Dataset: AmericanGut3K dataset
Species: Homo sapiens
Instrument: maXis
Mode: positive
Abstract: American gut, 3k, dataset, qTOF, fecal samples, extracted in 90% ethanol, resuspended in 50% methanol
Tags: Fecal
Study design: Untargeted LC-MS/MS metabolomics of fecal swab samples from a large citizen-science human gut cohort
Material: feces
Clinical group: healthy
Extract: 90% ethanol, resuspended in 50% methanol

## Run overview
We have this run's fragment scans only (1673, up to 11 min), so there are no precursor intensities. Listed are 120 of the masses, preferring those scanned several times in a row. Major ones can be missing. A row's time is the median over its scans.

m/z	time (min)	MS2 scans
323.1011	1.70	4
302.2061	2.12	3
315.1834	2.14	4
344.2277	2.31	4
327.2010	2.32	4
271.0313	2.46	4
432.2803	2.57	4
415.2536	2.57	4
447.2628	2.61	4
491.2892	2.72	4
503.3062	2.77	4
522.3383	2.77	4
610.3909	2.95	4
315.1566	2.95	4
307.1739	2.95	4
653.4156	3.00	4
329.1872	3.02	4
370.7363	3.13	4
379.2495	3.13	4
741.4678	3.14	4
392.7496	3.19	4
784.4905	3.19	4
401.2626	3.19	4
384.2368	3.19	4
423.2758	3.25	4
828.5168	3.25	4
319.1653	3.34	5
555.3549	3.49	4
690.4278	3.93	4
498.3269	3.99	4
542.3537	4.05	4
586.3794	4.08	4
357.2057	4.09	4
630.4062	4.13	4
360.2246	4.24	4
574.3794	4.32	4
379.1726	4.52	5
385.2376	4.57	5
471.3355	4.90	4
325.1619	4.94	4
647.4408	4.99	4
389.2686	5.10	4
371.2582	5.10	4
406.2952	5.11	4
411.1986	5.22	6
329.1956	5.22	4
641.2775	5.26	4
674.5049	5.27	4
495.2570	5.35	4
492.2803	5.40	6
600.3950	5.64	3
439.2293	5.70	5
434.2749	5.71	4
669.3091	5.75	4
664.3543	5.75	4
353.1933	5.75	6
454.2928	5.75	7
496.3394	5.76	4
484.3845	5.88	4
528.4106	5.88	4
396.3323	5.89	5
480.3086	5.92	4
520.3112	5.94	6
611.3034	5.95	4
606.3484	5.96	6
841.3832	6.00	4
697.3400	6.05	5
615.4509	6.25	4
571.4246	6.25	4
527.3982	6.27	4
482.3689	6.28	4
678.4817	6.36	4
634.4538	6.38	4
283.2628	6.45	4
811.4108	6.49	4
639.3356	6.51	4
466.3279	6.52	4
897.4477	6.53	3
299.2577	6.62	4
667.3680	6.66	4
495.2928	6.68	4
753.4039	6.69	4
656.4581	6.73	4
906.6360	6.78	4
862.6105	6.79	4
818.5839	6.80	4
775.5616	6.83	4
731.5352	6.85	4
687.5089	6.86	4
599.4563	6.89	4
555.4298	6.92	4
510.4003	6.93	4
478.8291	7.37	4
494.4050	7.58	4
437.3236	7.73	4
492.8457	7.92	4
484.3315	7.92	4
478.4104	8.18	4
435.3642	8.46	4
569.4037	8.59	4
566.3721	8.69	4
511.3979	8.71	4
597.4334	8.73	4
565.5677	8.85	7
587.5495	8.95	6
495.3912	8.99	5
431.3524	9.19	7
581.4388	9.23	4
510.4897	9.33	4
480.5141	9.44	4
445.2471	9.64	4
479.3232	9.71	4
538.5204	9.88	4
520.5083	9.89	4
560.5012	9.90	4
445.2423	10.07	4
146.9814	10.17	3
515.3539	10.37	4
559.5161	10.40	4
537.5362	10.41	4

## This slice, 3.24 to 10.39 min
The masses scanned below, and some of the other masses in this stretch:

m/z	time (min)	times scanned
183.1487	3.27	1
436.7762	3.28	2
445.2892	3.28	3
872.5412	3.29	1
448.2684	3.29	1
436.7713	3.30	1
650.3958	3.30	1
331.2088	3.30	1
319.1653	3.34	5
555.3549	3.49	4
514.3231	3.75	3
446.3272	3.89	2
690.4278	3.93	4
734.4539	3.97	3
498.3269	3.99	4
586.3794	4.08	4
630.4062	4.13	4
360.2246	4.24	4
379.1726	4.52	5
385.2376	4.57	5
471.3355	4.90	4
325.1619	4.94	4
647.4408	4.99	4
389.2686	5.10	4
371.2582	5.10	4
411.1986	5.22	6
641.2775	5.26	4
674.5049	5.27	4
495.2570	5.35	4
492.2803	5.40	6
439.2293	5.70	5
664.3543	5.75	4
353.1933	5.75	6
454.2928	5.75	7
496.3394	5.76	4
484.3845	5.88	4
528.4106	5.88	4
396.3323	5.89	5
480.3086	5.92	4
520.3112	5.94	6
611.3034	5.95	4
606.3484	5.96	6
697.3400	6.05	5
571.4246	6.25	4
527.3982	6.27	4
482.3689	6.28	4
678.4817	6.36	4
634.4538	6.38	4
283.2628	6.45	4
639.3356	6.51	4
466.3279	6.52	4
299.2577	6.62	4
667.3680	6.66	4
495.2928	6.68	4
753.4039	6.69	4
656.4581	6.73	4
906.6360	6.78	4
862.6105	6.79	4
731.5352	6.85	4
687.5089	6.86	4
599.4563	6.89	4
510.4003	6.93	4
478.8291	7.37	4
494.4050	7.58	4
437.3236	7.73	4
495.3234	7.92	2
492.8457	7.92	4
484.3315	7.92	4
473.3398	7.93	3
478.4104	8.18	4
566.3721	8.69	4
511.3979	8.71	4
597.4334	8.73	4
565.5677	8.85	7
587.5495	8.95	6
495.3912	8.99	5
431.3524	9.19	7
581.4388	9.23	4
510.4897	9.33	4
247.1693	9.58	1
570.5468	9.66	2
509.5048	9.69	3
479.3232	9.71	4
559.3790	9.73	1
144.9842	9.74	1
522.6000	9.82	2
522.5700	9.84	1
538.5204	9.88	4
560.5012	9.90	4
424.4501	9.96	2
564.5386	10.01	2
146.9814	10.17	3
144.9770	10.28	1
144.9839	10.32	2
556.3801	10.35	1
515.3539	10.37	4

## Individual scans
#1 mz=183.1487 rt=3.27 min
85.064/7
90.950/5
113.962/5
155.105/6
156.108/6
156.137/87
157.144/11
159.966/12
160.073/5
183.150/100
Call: Ion C10H19N2O+, likely [M+H]+ of C10H18N2O; structure open. A better scan would help confirm this. Estimated probability 0.89.
Peak assignments: m/z 183.150 C10H19N2O+ (precursor) | m/z 156.137 C9H18NO+ | m/z 85.064 C5H9O+

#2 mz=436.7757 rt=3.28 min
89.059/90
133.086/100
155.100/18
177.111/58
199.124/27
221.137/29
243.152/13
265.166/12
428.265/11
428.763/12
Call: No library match. Formula: undetermined. By mass alone: 133.086 C6H13O3+, 89.059 C4H9O2+. Possible markers: 133.086 (polyethylene glycol unit), 89.059 (polyethylene glycol unit).

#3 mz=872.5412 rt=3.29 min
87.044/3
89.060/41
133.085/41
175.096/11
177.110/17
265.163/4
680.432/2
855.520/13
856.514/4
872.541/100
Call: Tentatively OCCOCCOCCOCCOCCOCCOCCOCCOCCOCCOCCOCCOCCOCCOCCOCCOCCOCCOCCO (C38H78O20, [M+NH4]+). A better scan would help confirm this. Estimated probability 0.66.
Peak assignments: m/z 872.541 C38H82NO20+ (precursor) | m/z 856.514 C37H78NO20+ | m/z 265.163 C12H25O6+ | m/z 175.096 C8H15O4+ | m/z 133.085 C6H13O3+ | m/z 89.060 C4H9O2+ | m/z 87.044 C4H7O2+
Candidates for C38H78O20 [M+NH4]+, with the chance of each: OCCOCCOCCOCCOCCOCCOCCOCCOCCOCCOCCOCCOCCOCCOCCOCCOCCOCCOCCO: 0.66 | none of these: 0.34

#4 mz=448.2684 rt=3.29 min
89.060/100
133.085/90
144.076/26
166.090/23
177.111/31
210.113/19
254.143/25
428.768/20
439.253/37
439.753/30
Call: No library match. Formula: undetermined. By mass alone: 89.060 C4H9O2+. Possible markers: 89.060 (polyethylene glycol unit).

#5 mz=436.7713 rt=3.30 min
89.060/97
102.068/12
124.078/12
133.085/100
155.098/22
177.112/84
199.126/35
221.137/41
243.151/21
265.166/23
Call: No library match. Formula: undetermined. By mass alone: 89.060 C4H9O2+. Possible markers: 89.060 (polyethylene glycol unit).

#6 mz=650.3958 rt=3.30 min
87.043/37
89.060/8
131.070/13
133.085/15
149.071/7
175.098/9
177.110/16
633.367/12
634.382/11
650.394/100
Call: Ion C28H60NO15+, likely [M+NH4]+ of C28H56O15; structure open.

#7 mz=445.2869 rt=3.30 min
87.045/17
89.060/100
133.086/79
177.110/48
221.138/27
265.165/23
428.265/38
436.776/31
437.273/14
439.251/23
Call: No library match. Formula: undetermined. By mass alone: 89.060 C4H9O2+, 87.045 C4H7O2+. Possible markers: 89.060 (polyethylene glycol unit).

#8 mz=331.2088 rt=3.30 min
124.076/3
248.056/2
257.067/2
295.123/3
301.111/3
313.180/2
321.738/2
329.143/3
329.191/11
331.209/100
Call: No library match. Formula: undetermined. By mass alone: 124.076 C7H10NO+.

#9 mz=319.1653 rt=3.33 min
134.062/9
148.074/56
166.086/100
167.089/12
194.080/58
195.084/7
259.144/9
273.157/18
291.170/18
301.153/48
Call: Ion C17H23N2O4+, likely [M+H]+ of C17H22N2O4; structure open. Estimated probability 0.95.
Peak assignments: m/z 301.153 C17H21N2O3+ | m/z 291.170 C16H23N2O3+ | m/z 259.144 C15H19N2O2+ | m/z 194.080 C10H12NO3+ | m/z 166.086 C9H12NO2+

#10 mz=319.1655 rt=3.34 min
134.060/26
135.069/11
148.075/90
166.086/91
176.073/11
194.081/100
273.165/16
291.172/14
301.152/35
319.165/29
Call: Ion C17H23N2O4+, likely [M+H]+ of C17H22N2O4; structure open. Estimated probability 0.91.
Peak assignments: m/z 319.165 C17H23N2O4+ (precursor) | m/z 301.152 C17H21N2O3+ | m/z 194.081 C10H12NO3+ | m/z 166.086 C9H12NO2+ | m/z 148.075 C9H10NO+ | m/z 134.060 C8H8NO+

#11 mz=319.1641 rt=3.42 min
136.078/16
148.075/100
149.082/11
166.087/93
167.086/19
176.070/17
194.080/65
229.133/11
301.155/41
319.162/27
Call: Composition C17H23N2O4+; not identified further. Estimated probability 0.98.
Peak assignments: m/z 319.162 C17H23N2O4+ (precursor) | m/z 301.155 C17H21N2O3+ | m/z 229.133 C14H17N2O+ | m/z 194.080 C10H12NO3+ | m/z 176.070 C10H10NO2+ | m/z 167.086 C13H11+ | m/z 166.087 C9H12NO2+ | m/z 148.075 C9H10NO+

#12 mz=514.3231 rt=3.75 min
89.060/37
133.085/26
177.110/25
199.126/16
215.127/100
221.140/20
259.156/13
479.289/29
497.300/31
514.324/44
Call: Ion C23H48NO11+, likely [M+NH4]+ of C23H44O11; structure open. Estimated probability 0.92.
Peak assignments: m/z 514.324 C23H48NO11+ (precursor) | m/z 259.156 C16H21NO2+• | m/z 221.140 C13H19NO2+• | m/z 215.127 C11H19O4+ | m/z 133.085 C6H13O3+ | m/z 89.060 C4H9O2+
Candidates for C23H44O11 [M+NH4]+, with the chance of each: O=C(O)CCCCCCCC(=O)OCCOCCOCCOCCOCCOCCOCCO (in silico): 0.20 | none of these: 0.80

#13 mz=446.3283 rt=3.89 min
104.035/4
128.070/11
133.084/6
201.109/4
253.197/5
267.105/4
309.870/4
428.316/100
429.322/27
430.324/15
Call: Composition C27H44NO4+; not identified further. Estimated probability 1.00. Likely class: Steroids and steroid derivatives.
Peak assignments: m/z 428.316 C27H42NO3+ | m/z 128.070 C6H10NO2+ | m/z 104.035 C3H6NO3+

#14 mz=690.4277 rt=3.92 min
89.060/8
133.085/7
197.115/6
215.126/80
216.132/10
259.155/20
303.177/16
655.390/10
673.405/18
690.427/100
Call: Composition C31H64NO15+; not identified further. Estimated probability 0.95.
Peak assignments: m/z 690.427 C31H64NO15+ (precursor) | m/z 655.390 C31H59O14+ | m/z 259.155 C16H21NO2+• | m/z 215.126 C11H19O4+ | m/z 133.085 C6H13O3+ | m/z 89.060 C4H9O2+

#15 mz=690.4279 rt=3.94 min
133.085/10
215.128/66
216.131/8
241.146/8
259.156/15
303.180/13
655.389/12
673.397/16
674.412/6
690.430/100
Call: Composition C31H64NO15+; not identified further. Estimated probability 0.95.
Peak assignments: m/z 690.430 C31H64NO15+ (precursor) | m/z 673.397 C31H61O15+ | m/z 655.389 C31H59O14+ | m/z 303.180 C15H27O6+ | m/z 259.156 C16H21NO2+• | m/z 241.146 C16H19NO+• | m/z 215.128 C11H19O4+ | m/z 133.085 C6H13O3+

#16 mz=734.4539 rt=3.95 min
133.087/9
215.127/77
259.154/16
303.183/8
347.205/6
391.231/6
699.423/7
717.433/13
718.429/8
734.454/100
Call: Ion C33H68NO16+, likely [M+NH4]+ of C33H64O16; structure open. Estimated probability 0.91.
Peak assignments: m/z 734.454 C33H68NO16+ (precursor) | m/z 391.231 C19H35O8+ | m/z 347.205 C17H31O7+ | m/z 259.154 C13H23O5+ | m/z 215.127 C11H19O4+
Candidates for C33H64O16 [M+NH4]+, with the chance of each: O=C(O)CCCCCCCC(=O)OCCOCCOCCOCCOCCOCCOCCOCCOCCOCCOCCOCCO (in silico): 0.19 | none of these: 0.81

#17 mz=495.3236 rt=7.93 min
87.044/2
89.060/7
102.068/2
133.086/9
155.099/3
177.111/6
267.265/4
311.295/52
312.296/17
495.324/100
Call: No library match. Formula: undetermined. By mass alone: 133.086 C6H13O3+, 89.060 C4H9O2+. Possible markers: 133.086 (polyethylene glycol unit).

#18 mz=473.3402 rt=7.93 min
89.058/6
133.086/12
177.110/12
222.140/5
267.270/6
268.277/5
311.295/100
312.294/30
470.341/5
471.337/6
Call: Tentative composition C28H45N2O4+. A better scan would help confirm this. Estimated probability 0.62.
Peak assignments: m/z 311.295 C20H39O2+

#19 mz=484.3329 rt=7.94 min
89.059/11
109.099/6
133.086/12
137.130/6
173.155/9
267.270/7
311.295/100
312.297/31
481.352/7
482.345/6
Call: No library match. Formula: undetermined. By mass alone: 133.086 C6H13O3+, 89.059 C4H9O2+.

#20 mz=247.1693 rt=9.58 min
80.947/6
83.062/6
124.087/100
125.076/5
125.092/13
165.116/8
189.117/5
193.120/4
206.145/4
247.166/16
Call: Tentative composition C16H23O2+. A better scan would help confirm this. Estimated probability 0.88.

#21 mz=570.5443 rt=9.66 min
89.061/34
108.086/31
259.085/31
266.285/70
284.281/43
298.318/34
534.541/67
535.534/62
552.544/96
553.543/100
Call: Tentative composition C35H72NO4+.

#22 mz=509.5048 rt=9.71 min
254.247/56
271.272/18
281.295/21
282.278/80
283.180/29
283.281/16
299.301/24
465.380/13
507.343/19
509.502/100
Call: Tentative composition C32H65N2O2+. A better scan would help confirm this.

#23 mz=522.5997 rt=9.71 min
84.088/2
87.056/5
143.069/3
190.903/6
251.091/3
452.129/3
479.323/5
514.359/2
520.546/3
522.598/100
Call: Tentative composition C36H76N+. A better scan would help confirm this.

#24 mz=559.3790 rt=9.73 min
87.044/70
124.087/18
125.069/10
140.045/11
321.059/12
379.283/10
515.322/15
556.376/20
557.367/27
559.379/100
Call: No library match. Formula: undetermined. By mass alone: 140.045 C5H6N3O2+, 87.044 C4H7O2+.

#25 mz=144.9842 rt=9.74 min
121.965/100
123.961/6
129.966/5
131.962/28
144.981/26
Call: Likely inorganic or metal-containing ion. A better scan would help confirm this. Estimated probability 0.61.

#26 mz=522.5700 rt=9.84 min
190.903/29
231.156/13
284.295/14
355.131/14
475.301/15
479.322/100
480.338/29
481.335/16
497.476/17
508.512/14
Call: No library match. Formula: undetermined.

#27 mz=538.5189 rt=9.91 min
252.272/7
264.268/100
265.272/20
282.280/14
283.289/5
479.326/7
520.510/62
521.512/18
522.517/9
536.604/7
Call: The fragments point to ceramide: Cer 18:1;O2/16:0, C34H67NO3, [M+H]+.
Peak assignments: m/z 520.510 C34H66NO2+ | m/z 282.280 C18H36NO+ | m/z 264.268 C18H34N+

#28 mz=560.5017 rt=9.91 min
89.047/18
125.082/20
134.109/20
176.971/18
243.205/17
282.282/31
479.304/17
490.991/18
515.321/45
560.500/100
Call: Comes out with scan 27, and the two masses fit one molecule, C34H67NO3, as [M+H]+ there and [M+Na]+ here. From this scan alone: Composition C36H66NO3+; not identified further. A better scan would help confirm this.

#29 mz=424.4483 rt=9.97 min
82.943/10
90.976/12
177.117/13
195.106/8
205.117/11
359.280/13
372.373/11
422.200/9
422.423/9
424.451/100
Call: Tentative composition C28H58NO+. A better scan would help confirm this.

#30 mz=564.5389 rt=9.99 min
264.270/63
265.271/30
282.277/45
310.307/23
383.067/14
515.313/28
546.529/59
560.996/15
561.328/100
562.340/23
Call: Composition C36H70NO3+; not identified further. A better scan would help confirm this.

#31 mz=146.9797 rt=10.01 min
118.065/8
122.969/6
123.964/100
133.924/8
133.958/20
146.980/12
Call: Likely inorganic or metal-containing ion. Estimated probability 0.80.

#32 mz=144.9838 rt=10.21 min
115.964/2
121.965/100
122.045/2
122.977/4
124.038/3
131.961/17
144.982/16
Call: Tentative composition C5H2N2NaS+. A better scan would help confirm this. Much of the strong signal is not assigned to this ion.

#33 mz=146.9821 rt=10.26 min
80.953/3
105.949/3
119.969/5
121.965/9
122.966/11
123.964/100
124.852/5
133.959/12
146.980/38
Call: Likely inorganic or metal-containing ion. Estimated probability 0.80.

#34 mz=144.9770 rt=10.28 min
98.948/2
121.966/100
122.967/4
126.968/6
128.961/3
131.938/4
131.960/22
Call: Likely inorganic or metal-containing ion. Estimated probability 0.80.

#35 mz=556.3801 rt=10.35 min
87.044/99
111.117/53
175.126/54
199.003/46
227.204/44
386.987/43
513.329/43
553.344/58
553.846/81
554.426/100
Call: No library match. Formula: undetermined. By mass alone: 111.117 C8H15+, 87.044 C4H7O2+.

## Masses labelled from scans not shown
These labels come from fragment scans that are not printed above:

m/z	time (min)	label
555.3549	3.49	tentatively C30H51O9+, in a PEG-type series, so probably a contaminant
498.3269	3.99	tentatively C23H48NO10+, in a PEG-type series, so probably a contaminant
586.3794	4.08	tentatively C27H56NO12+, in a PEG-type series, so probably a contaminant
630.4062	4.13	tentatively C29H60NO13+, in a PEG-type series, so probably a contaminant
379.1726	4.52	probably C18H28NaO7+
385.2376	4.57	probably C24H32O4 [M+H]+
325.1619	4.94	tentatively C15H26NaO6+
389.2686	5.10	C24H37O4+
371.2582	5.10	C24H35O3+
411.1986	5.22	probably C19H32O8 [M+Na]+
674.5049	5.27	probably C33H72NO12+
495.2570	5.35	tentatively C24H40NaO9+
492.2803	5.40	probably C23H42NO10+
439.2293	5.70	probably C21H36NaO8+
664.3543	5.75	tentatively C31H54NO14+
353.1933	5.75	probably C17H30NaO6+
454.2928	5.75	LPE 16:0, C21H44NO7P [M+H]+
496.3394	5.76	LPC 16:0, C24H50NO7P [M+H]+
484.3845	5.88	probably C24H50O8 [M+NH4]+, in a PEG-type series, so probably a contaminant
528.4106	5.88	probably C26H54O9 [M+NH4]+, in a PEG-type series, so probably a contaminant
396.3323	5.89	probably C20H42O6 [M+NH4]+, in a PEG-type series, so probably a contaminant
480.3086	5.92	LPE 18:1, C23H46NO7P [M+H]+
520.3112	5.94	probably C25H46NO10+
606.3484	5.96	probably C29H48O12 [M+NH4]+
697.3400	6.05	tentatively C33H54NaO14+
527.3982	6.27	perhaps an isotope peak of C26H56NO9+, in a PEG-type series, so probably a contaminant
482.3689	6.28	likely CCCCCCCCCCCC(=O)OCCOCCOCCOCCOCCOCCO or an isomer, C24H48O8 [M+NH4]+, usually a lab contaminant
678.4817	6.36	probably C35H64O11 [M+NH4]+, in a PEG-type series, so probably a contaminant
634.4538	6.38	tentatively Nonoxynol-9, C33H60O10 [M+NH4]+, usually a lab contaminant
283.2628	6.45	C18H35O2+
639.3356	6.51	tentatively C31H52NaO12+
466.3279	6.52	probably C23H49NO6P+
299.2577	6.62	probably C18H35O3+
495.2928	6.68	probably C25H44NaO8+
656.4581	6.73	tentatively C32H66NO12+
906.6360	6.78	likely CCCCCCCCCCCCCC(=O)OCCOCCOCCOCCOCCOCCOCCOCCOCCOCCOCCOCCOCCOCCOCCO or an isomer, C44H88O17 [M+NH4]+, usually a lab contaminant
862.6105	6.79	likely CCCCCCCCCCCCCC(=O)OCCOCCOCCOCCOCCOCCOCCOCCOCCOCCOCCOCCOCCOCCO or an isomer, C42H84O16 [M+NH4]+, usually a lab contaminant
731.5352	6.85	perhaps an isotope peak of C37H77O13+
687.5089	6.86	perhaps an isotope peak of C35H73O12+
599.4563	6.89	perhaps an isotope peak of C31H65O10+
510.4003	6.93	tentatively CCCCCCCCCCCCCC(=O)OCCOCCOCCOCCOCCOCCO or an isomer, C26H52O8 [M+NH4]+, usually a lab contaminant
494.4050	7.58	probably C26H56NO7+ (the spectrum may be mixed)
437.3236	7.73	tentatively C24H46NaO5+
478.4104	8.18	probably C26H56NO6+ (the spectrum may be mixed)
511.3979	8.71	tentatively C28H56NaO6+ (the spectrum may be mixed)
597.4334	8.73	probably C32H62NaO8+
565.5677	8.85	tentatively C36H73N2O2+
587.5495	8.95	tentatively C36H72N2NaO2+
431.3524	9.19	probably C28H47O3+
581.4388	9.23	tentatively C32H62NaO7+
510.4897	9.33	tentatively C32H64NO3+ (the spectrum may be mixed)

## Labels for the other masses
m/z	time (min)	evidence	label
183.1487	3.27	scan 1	probably C10H18N2O [M+H]+
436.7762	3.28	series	probably an ethoxylated polymer, one of a series 44.026 Da apart in neutral mass
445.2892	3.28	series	probably an ethoxylated polymer, one of a series 44.026 Da apart in neutral mass
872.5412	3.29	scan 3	tentatively OCCOCCOCCOCCOCCOCCOCCOCCOCCOCCOCCOCCOCCOCCOCCOCCOCCOCCOCCO, C38H78O20 [M+NH4]+, usually a lab contaminant
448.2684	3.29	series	probably an ethoxylated polymer, one of a series 44.026 Da apart in neutral mass
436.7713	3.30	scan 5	not assigned
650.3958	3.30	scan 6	probably C28H56O15 [M+NH4]+
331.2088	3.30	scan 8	not assigned
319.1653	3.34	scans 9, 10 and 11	probably C17H22N2O4 [M+H]+
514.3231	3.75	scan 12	probably C23H44O11 [M+NH4]+
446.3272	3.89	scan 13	C27H44NO4+
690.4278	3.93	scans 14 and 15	C31H64NO15+, in a PEG-type series, so probably a contaminant
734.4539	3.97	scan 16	probably C33H64O16 [M+NH4]+, in a PEG-type series, so probably a contaminant
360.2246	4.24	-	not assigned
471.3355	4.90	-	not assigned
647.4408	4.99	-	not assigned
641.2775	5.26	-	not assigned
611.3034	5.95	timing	probably [M+Na]+ of the molecule that gives 606.3484 (C29H48O12)
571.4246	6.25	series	probably an ethoxylated polymer, one of a series 44.026 Da apart in neutral mass
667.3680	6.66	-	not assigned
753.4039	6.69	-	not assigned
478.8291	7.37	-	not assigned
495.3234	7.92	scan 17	not assigned
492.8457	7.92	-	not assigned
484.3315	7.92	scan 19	not assigned
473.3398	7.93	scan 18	tentatively C28H45N2O4+
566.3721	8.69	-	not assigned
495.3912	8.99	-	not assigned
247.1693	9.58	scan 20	tentatively C16H23O2+
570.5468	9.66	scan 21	tentatively C35H72NO4+
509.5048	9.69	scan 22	tentatively C32H65N2O2+
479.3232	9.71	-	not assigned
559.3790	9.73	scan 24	not assigned
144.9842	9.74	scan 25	probably an inorganic or metal-containing ion
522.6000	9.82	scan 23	tentatively C36H76N+
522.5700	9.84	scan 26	not assigned
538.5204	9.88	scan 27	Cer 18:1;O2/16:0, C34H67NO3 [M+H]+
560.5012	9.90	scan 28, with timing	probably C36H66NO3+, though it may just be [M+Na]+ of the molecule that gives 538.5204 (Cer 18:1;O2/16:0)
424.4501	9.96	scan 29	tentatively C28H58NO+
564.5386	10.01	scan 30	probably C36H70NO3+
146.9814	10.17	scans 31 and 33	probably an inorganic or metal-containing ion
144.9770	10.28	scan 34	probably an inorganic or metal-containing ion
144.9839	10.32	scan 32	tentatively C5H2N2NaS+ (the spectrum may be mixed)
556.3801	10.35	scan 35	not assigned
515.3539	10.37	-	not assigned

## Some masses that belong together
- At 5.96 min, 2 masses probably come from one molecule, C29H48O12: 606.3484 [M+NH4]+ and 611.3034 [M+Na]+.